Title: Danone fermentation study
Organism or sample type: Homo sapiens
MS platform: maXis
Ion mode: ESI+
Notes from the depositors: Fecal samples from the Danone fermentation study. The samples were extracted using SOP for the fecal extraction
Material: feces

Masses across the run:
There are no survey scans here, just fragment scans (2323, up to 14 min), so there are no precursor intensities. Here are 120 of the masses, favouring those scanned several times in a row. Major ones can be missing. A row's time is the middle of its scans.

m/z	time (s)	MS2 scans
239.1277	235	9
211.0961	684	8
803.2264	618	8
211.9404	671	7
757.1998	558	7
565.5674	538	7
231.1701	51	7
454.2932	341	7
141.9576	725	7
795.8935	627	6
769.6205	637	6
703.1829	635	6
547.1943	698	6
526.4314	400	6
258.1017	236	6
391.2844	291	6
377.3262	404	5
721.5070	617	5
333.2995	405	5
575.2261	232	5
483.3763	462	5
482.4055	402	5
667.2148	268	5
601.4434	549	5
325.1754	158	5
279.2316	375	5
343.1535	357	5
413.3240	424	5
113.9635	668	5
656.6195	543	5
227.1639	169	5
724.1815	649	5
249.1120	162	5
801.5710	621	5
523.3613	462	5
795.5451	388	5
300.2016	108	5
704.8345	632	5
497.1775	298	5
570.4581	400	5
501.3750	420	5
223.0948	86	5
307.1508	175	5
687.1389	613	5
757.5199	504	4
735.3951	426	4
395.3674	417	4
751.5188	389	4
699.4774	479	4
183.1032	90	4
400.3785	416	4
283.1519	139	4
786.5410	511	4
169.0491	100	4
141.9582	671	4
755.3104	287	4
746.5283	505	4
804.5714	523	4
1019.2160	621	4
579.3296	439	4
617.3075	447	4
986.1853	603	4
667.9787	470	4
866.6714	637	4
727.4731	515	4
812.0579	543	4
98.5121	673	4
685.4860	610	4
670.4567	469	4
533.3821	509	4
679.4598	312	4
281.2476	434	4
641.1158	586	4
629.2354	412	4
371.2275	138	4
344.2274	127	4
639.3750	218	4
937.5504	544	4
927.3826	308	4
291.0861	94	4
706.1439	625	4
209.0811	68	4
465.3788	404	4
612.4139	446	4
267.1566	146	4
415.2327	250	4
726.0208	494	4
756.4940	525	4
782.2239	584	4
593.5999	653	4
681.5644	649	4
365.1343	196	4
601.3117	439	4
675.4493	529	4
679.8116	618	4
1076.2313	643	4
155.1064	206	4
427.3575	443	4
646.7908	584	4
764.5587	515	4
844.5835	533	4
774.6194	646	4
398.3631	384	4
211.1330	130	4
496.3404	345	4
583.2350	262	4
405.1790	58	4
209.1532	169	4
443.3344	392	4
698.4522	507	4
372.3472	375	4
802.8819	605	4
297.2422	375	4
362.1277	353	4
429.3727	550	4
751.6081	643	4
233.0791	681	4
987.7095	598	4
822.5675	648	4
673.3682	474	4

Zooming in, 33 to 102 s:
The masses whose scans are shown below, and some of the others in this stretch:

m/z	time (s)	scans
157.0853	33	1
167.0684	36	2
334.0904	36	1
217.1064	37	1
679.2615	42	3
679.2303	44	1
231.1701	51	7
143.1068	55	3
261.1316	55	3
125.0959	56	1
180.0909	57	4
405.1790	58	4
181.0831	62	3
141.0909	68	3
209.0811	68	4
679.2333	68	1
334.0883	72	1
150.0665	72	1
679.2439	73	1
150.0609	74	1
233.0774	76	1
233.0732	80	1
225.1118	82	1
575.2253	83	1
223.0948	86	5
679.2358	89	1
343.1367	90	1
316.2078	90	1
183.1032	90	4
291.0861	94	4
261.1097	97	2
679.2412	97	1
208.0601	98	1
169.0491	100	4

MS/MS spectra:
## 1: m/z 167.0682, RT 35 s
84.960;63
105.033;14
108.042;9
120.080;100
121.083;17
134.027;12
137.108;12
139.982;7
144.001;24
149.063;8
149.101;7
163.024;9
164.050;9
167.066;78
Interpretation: Likely inorganic or metal-containing ion. A better scan would help confirm this.

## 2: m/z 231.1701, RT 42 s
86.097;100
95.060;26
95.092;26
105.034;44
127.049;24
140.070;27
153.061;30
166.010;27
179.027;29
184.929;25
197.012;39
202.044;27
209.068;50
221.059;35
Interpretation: The ion is C11H23N2O3+. A better scan would help confirm this. Much of the strong signal is not assigned to this ion.

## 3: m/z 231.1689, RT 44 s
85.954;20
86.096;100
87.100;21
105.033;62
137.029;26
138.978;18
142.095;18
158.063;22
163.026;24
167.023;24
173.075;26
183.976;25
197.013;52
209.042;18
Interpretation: The ion is C11H23N2O3+. A better scan would help confirm this. Much of the strong signal is not assigned to this ion.

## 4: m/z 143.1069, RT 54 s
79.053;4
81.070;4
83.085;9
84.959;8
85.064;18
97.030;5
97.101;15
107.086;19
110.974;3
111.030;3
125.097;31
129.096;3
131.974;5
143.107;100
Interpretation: Likely formula C8H14O2 ([M+H]+, ion C8H15O2+). A better scan would help confirm this.
Peak assignments: 79.053 C6H7+; 81.070 C6H9+; 83.085 C6H11+; 85.064 C5H9O+; 97.101 C7H13+; 107.086 C8H11+; 143.107 C8H15O2+ (precursor)
Structure candidates for C8H14O2 [M+H]+, most likely first: CCCC1CCCC(=O)O1 0.28; gamma-Octanolactone, CCCCC1CCC(=O)O1 0.15; 6,7-dimethyloxepan-2-one, CC1CCCC(=O)OC1C 0.08; not listed 0.49

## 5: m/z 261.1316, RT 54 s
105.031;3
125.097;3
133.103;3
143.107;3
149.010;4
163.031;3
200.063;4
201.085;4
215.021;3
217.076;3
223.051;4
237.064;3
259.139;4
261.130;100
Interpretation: Best ion formula, uncertain: C10H22NaO6+. This ion alone may not settle the call.

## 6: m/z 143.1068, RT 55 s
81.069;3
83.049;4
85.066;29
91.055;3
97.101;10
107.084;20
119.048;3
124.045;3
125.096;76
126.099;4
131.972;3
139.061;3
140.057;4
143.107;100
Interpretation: Likely formula C8H14O2 ([M+H]+, ion C8H15O2+). A better scan would help confirm this.
Peak assignments: 83.049 C5H7O+; 85.066 C5H9O+; 97.101 C7H13+; 125.096 C8H13O+; 143.107 C8H15O2+ (precursor)
Structure candidates for C8H14O2 [M+H]+, most likely first: gamma-Octanolactone, CCCCC1CCC(=O)O1 0.09; 3,6-Octanedione, CCC(=O)CCC(=O)CC 0.04; 6-methylheptane-2,5-dione, CC(=O)CCC(=O)C(C)C 0.03; 3-methylheptane-2,6-dione, CC(=O)CCC(C)C(C)=O 0.03; 2,5-Octanedione, CCCC(=O)CCC(C)=O 0.03; not listed 0.78

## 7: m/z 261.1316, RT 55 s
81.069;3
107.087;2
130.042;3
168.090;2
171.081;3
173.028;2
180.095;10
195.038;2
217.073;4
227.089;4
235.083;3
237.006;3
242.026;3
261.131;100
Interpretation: Best ion formula, uncertain: C10H22NaO6+. This ion alone may not settle the call.

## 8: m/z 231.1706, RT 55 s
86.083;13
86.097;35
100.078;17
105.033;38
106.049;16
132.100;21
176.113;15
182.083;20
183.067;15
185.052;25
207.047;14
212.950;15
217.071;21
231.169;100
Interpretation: Best ion formula, uncertain: C11H23N2O3+.

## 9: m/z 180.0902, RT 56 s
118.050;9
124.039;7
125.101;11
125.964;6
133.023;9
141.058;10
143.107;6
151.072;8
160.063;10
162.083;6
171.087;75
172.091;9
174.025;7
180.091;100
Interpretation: No annotation.

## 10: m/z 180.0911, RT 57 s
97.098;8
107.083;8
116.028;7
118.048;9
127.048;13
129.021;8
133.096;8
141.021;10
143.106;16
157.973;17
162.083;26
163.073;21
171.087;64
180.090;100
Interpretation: Fragments with one fitting formula: 133.096 C5H13N2O2+.

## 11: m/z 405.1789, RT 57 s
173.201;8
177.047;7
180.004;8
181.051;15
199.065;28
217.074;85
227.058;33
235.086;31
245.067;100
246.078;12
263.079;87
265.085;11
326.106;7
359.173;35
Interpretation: Best ion formula, uncertain: C24H25N2O4+. A better scan would help confirm this.
Peak assignments: 181.051 C12H7NO+•; 217.074 C12H11NO3+•; 227.058 C13H9NO3+•; 235.086 C15H11N2O+; 245.067 C13H11NO4+•; 246.078 C16H10N2O+•; 359.173 C23H23N2O2+

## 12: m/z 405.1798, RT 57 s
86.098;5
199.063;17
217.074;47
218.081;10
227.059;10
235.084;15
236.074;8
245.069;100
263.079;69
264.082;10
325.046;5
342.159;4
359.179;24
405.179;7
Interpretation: Best ion formula, uncertain: C24H25N2O4+. A better scan would help confirm this.
Peak assignments: 199.063 C12H9NO2+•; 218.081 C12H12NO3+; 235.084 C12H13NO4+•; 245.069 C13H11NO4+•; 263.079 C16H11N2O2+; 405.179 C24H25N2O4+ (precursor)

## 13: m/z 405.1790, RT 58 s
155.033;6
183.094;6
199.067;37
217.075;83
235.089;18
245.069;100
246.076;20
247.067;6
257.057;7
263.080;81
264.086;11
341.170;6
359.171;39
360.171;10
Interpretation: Best ion formula, uncertain: C24H25N2O4+. A better scan would help confirm this.
Peak assignments: 155.033 C7H7O4+; 217.075 C15H9N2+; 245.069 C16H9N2O+; 246.076 C13H12NO4+; 263.080 C16H11N2O2+

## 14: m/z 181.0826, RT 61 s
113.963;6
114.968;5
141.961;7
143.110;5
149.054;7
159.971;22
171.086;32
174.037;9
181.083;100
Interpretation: Likely inorganic or metal-containing ion. A better scan would help confirm this.

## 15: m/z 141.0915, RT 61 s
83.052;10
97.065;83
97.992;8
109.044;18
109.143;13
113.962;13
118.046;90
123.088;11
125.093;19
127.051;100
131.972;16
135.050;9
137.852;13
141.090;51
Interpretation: The ion is C8H13O2+. A better scan would help confirm this. Much of the strong signal is not assigned to this ion.

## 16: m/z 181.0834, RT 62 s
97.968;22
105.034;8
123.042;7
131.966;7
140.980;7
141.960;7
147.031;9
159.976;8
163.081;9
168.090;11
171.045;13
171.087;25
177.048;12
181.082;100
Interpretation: Best ion formula, uncertain: C8H14NaO3+. This ion alone may not settle the call.

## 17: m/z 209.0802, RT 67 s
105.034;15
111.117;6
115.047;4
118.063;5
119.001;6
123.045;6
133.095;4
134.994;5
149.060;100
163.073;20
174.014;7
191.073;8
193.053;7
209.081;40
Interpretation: The ion is C11H13O4+. A better scan would help confirm this.
Peak assignments: 149.060 C9H9O2+; 209.081 C11H13O4+ (precursor)

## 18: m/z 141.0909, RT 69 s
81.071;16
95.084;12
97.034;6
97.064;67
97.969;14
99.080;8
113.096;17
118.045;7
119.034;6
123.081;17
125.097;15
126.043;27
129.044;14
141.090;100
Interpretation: The ion is C8H13O2+. A better scan would help confirm this.
Peak assignments: 97.064 C6H9O+; 99.080 C6H11O+; 113.096 C7H13O+; 123.081 C8H11O+; 141.090 C8H13O2+ (precursor)

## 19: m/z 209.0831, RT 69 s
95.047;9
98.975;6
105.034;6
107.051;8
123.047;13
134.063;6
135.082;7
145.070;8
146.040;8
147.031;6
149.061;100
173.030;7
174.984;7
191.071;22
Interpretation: Precursor loses H2O to 191.071, C2H4O2 to 149.061.

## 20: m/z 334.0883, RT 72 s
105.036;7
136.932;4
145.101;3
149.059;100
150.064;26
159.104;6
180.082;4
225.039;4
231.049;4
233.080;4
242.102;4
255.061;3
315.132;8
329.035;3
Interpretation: Candidate ion formulas, none certain: C11H16N3O9+, score 0.18.

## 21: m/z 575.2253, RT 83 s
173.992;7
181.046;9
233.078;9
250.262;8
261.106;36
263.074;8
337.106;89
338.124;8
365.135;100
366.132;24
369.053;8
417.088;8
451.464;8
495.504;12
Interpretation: Best ion formula, uncertain: C31H36NaO9+.
Peak assignments: 181.046 C7H10NaO4+; 233.078 C11H14NaO4+; 365.135 C20H22NaO5+; 366.132 C18H22O8+•

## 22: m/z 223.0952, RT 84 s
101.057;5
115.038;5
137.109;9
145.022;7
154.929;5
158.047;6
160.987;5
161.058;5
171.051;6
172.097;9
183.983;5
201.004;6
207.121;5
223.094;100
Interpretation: Best ion formula, uncertain: C10H16NaO4+. A better scan would help confirm this.

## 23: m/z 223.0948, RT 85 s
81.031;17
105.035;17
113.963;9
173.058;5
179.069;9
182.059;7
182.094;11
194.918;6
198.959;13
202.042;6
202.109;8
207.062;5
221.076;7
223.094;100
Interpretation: Best ion formula, uncertain: C10H16NaO4+. A better scan would help confirm this.

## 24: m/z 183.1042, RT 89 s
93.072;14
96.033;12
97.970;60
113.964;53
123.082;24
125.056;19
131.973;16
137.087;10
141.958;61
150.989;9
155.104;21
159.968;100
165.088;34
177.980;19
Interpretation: Likely inorganic or metal-containing ion.

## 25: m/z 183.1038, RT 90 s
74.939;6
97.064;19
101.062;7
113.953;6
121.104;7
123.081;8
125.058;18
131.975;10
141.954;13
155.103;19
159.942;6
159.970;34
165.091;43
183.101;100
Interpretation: Fragments with one fitting formula: 165.091 C10H13O2+, 123.081 C8H11O+.

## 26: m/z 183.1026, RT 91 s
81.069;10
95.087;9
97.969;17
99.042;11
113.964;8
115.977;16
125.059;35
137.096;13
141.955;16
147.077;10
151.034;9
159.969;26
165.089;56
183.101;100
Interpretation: The ion is C10H15O3+. A better scan would help confirm this.

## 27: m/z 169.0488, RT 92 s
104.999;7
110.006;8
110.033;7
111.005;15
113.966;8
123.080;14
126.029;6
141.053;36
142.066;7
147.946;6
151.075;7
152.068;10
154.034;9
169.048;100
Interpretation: The ion is C8H9O4+. A better scan would help confirm this.

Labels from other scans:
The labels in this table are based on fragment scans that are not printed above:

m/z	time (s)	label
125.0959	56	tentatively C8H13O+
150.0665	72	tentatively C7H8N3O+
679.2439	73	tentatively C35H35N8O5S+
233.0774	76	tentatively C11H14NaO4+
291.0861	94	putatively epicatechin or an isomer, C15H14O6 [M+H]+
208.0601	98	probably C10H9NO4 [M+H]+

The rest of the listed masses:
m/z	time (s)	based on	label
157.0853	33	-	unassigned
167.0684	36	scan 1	probably an inorganic or metal-containing ion
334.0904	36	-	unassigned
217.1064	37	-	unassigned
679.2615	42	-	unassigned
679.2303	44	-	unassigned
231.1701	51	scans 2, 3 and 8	probably C11H23N2O3+ (the spectrum may be mixed)
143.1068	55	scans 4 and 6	probably C8H14O2 [M+H]+
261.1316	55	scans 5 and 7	tentatively C10H22NaO6+
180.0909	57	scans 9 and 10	unassigned
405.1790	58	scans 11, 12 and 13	tentatively C24H25N2O4+
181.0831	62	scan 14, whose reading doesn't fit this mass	unassigned
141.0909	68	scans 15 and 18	probably C8H13O2+ (the spectrum may be mixed)
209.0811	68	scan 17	probably C11H13O4+
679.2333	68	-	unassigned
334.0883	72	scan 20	unassigned
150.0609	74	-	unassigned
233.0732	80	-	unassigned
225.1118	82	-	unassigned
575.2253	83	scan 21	tentatively C31H36NaO9+
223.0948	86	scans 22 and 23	tentatively C10H16NaO4+
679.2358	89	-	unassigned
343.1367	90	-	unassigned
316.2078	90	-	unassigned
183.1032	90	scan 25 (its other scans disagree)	unassigned
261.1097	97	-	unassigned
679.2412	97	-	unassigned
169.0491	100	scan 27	probably C8H9O4+